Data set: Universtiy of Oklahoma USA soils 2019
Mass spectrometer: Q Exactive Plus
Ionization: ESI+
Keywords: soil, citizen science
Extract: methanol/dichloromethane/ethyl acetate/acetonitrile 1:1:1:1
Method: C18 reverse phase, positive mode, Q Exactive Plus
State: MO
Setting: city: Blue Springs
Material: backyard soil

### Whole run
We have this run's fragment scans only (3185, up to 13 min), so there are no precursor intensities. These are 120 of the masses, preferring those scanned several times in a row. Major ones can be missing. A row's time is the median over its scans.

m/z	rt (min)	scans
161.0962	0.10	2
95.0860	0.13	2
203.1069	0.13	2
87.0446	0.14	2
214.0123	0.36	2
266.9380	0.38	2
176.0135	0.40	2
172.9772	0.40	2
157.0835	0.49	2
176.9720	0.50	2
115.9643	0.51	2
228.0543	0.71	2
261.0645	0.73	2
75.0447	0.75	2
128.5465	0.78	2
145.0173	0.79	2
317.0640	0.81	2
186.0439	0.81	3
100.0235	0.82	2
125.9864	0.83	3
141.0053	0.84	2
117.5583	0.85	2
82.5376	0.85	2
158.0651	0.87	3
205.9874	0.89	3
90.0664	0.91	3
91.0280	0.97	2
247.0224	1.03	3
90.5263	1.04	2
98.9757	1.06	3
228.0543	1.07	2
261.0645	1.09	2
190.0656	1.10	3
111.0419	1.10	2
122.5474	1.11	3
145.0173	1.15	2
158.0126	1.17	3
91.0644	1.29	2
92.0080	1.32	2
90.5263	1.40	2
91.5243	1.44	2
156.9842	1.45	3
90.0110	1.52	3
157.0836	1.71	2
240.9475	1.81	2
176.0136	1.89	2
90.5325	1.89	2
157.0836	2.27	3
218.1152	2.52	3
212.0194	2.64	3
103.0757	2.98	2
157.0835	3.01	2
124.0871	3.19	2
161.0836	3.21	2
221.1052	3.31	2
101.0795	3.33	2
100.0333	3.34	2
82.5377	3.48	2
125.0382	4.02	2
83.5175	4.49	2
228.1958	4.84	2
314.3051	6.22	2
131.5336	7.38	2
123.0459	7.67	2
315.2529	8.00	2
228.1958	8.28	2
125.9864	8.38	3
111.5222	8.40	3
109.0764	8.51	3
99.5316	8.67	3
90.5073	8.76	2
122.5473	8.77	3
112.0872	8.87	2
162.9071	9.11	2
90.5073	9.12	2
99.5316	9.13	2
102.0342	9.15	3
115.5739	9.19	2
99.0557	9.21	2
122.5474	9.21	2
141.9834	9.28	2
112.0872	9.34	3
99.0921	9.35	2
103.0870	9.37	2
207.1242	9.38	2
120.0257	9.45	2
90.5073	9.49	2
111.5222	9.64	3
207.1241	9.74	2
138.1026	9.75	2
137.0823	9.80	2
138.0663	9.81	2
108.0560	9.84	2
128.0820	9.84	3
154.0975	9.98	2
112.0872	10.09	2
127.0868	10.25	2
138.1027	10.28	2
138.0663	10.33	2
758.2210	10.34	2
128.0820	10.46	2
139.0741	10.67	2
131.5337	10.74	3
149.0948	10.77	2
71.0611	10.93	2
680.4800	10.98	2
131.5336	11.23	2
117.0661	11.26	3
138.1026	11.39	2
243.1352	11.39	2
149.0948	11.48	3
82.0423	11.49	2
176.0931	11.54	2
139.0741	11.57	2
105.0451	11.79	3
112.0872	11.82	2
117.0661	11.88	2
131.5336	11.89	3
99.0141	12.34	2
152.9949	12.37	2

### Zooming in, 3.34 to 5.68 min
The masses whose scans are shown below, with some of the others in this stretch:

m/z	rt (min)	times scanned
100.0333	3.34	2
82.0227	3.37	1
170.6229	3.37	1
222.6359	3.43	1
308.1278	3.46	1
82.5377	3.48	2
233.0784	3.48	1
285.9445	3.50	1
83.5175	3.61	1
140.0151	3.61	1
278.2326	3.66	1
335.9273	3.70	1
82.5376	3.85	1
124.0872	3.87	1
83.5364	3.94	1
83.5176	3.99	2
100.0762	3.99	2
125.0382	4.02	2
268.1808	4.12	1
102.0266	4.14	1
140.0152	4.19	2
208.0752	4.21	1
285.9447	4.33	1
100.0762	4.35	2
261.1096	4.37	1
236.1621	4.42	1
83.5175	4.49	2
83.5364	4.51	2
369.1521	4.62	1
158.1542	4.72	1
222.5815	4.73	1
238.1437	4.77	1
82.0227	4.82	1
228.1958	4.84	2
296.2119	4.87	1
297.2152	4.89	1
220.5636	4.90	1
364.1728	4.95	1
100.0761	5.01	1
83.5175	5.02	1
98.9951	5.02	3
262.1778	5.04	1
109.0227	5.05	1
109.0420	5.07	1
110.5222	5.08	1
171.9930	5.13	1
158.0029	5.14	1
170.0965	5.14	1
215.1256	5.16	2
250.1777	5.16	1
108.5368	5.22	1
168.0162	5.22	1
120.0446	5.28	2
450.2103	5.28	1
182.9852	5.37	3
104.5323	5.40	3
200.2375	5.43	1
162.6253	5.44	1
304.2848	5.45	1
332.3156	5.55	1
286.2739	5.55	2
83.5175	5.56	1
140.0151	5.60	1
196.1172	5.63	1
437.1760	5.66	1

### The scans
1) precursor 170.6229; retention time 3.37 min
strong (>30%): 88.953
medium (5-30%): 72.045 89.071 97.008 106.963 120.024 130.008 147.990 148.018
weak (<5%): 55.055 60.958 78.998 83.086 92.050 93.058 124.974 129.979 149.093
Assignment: No annotation.

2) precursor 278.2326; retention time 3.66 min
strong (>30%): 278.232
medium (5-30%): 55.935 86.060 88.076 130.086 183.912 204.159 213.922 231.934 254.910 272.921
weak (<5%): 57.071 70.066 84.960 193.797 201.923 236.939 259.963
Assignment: Likely formula C14H31NO4 ([M+H]+, ion C14H32NO4+).

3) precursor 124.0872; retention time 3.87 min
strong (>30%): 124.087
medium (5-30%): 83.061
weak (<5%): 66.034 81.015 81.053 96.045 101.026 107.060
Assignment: The ion is C6H10N3+. Class: Diazines.
Fragment ions: m/z 66.034 C4H4N+ (loss of C2H6N2); m/z 83.061 C4H7N2+ (loss of C2H3N); m/z 107.060 C6H7N2+ (loss of NH3); m/z 124.087 C6H10N3+ (precursor)

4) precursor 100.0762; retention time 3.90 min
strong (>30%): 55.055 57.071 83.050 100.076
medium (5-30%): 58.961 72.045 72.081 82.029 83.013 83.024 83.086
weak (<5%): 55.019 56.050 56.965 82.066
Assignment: The ion is C5H10NO+.
Fragment ions: m/z 55.019 C3H3O+ (loss of C2H7N); m/z 55.055 C4H7+ (loss of CH3NO); m/z 56.050 C3H6N+ (loss of C2H4O); m/z 57.071 C4H9+ (loss of HNCO); m/z 72.045 C3H6NO+ (loss of C2H4); m/z 72.081 C4H10N+ (loss of CO); m/z 82.066 C5H8N+ (loss of H2O); m/z 83.050 C5H7O+ (loss of NH3); m/z 100.076 C5H10NO+ (precursor)

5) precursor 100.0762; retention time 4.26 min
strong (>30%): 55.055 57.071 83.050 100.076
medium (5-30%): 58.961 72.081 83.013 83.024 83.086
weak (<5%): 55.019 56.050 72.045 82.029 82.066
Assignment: The ion is C5H10NO+.
Fragment ions: m/z 55.019 C3H3O+ (loss of C2H7N); m/z 55.055 C4H7+ (loss of CH3NO); m/z 56.050 C3H6N+ (loss of C2H4O); m/z 57.071 C4H9+ (loss of HNCO); m/z 72.045 C3H6NO+ (loss of C2H4); m/z 72.081 C4H10N+ (loss of CO); m/z 82.066 C5H8N+ (loss of H2O); m/z 83.050 C5H7O+ (loss of NH3); m/z 100.076 C5H10NO+ (precursor)

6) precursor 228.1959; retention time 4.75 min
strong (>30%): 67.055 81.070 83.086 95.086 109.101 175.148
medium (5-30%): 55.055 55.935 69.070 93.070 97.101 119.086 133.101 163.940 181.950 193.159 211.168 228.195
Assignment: The ion is C13H26NO2+.
Fragment ions: m/z 55.055 C4H7+ (loss of C9H19NO2); m/z 67.055 C5H7+ (loss of C8H19NO2); m/z 69.070 C5H9+ (loss of C8H17NO2); m/z 81.070 C6H9+ (loss of C7H17NO2); m/z 83.086 C6H11+ (loss of C7H15NO2); m/z 93.070 C7H9+; m/z 95.086 C7H11+ (loss of C6H15NO2); m/z 97.101 C7H13+ (loss of C6H13NO2); m/z 109.101 C8H13+ (loss of C5H13NO2); m/z 119.086 C9H11+; m/z 133.101 C10H13+; m/z 175.148 C13H19+ (loss of 2 H2O + NH3); m/z 193.159 C13H21O+ (loss of H2O + NH3); m/z 228.195 C13H26NO2+ (precursor)

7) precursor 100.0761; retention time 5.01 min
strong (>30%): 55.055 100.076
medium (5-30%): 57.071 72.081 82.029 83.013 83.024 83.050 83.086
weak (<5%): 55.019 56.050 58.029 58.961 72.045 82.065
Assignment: Likely formula C5H9NO ([M+H]+, ion C5H10NO+).
Fragment ions: m/z 55.019 C3H3O+ (loss of C2H7N); m/z 55.055 C4H7+ (loss of CH3NO); m/z 56.050 C3H6N+ (loss of C2H4O); m/z 57.071 C4H9+ (loss of HNCO); m/z 58.029 C2H4NO+ (loss of C3H6); m/z 72.045 C3H6NO+ (loss of C2H4); m/z 72.081 C4H10N+ (loss of CO); m/z 82.065 C5H8N+ (loss of H2O); m/z 83.050 C5H7O+ (loss of NH3); m/z 100.076 C5H10NO+ (precursor)

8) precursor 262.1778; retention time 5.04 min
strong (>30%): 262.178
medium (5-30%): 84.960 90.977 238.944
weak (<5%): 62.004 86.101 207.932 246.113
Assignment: Reads as inorganic or metal-containing ion.

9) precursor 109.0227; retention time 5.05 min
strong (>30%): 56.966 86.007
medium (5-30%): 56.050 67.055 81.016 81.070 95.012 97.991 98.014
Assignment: No confident match or formula.

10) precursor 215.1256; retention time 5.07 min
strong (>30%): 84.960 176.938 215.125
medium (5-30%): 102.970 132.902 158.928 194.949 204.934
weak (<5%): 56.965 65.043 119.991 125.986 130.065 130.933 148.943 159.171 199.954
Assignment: Reads as inorganic or metal-containing ion.

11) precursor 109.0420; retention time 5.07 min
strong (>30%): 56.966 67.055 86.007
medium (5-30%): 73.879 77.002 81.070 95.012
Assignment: No annotation.

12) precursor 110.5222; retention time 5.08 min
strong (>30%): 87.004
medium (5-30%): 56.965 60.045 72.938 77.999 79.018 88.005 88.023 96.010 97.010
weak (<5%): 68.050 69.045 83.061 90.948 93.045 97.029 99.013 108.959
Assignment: Not annotated.

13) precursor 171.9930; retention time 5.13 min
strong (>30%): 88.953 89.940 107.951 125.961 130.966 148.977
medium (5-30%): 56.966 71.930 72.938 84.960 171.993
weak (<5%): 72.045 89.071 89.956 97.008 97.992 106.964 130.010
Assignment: Reads as inorganic or metal-containing ion.

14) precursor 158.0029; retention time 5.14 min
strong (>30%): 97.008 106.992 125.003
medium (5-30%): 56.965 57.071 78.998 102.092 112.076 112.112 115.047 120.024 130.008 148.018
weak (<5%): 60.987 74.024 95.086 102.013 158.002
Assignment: Precursor loses CO to 130.008.

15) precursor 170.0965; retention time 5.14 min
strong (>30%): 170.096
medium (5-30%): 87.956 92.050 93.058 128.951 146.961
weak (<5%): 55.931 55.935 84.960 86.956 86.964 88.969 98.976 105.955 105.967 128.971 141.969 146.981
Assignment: Best ion formula, uncertain: C12H12N+. This spectrum alone may not be enough to confirm it.

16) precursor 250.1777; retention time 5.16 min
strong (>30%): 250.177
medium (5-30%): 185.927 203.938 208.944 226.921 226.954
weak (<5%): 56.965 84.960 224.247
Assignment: Reads as inorganic or metal-containing ion.

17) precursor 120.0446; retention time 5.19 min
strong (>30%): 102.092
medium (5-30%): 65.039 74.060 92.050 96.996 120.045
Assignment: Best ion formula, uncertain: C7H6NO+. This spectrum alone may not be enough to confirm it.

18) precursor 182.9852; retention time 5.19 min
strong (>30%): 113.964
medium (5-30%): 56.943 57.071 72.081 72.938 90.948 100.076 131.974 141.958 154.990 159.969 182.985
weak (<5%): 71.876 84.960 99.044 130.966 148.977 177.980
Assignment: Reads as inorganic or metal-containing ion.

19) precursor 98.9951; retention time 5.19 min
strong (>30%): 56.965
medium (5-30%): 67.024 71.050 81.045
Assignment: Reads as inorganic or metal-containing ion. A better scan would help confirm this.

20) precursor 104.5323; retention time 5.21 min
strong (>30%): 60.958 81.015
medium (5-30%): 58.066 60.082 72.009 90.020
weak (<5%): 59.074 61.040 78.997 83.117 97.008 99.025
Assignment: No annotation.

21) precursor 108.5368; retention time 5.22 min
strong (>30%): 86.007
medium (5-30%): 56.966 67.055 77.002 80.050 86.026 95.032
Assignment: Unknown.

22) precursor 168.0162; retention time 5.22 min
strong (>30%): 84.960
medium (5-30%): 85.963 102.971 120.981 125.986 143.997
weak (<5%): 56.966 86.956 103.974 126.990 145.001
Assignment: Reads as inorganic or metal-containing ion.

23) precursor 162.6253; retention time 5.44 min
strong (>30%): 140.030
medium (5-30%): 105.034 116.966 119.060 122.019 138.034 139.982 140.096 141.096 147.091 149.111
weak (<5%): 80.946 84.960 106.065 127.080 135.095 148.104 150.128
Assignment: No confident match or formula.

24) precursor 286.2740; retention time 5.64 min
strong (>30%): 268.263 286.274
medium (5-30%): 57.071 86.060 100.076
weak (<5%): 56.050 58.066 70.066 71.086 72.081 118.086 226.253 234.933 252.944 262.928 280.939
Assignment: Likely formula C17H35NO2 ([M+H]+, ion C17H36NO2+).
Fragment ions: m/z 57.071 C4H9+; m/z 58.066 C3H8N+; m/z 70.066 C4H8N+; m/z 86.060 C4H8NO+; m/z 100.076 C5H10NO+ (loss of C12H26O); m/z 268.263 C17H34NO+ (loss of H2O); m/z 286.274 C17H36NO2+ (precursor)

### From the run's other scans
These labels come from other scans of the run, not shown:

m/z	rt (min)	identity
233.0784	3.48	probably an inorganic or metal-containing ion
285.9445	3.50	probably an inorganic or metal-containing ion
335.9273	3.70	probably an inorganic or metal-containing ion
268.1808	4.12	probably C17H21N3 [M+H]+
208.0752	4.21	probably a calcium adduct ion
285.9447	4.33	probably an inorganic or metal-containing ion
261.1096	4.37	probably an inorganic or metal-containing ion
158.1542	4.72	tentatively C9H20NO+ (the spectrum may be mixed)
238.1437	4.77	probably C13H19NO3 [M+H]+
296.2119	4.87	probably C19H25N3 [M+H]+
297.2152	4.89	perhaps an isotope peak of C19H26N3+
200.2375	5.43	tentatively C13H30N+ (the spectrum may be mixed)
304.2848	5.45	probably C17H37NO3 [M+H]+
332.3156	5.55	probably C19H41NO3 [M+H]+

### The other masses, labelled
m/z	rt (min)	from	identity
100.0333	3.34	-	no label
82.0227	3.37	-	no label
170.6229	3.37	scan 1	no label
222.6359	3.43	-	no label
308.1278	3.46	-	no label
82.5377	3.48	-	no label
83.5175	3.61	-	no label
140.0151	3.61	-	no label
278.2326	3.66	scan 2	probably C14H31NO4 [M+H]+
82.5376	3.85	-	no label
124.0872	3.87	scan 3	C6H10N3+
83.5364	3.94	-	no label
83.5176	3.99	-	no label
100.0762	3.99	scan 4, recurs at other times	C5H10NO+ (perhaps background, or a peak's tail)
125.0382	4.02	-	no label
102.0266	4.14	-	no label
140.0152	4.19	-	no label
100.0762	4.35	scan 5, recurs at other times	C5H10NO+ (perhaps background, or a peak's tail)
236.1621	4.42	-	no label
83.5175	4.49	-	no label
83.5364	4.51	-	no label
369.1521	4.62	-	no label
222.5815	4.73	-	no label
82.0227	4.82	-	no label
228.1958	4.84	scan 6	C13H26NO2+
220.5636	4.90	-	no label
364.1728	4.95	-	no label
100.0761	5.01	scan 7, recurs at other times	probably C5H9NO [M+H]+ (perhaps background, or a peak's tail)
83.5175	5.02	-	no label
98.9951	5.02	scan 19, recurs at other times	probably an inorganic or metal-containing ion (perhaps background, or a peak's tail)
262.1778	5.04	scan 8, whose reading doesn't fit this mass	no label
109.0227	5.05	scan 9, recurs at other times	no label (perhaps background, or a peak's tail)
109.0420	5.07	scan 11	no label
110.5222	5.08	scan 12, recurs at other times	no label (perhaps background, or a peak's tail)
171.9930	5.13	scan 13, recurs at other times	probably an inorganic or metal-containing ion (perhaps background, or a peak's tail)
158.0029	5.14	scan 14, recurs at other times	no label (perhaps background, or a peak's tail)
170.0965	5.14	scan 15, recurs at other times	tentatively C12H12N+ (perhaps background, or a peak's tail)
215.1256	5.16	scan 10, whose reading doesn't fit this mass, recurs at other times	no label (perhaps background, or a peak's tail)
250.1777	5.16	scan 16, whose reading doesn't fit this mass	no label
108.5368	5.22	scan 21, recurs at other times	no label (perhaps background, or a peak's tail)
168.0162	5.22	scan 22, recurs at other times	probably an inorganic or metal-containing ion (perhaps background, or a peak's tail)
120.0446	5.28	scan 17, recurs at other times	tentatively C7H6NO+ (perhaps background, or a peak's tail)
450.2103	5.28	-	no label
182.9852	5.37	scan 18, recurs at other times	probably an inorganic or metal-containing ion (perhaps background, or a peak's tail)
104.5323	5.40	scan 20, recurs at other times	no label (perhaps background, or a peak's tail)
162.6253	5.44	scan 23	no label
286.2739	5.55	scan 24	probably C17H35NO2 [M+H]+
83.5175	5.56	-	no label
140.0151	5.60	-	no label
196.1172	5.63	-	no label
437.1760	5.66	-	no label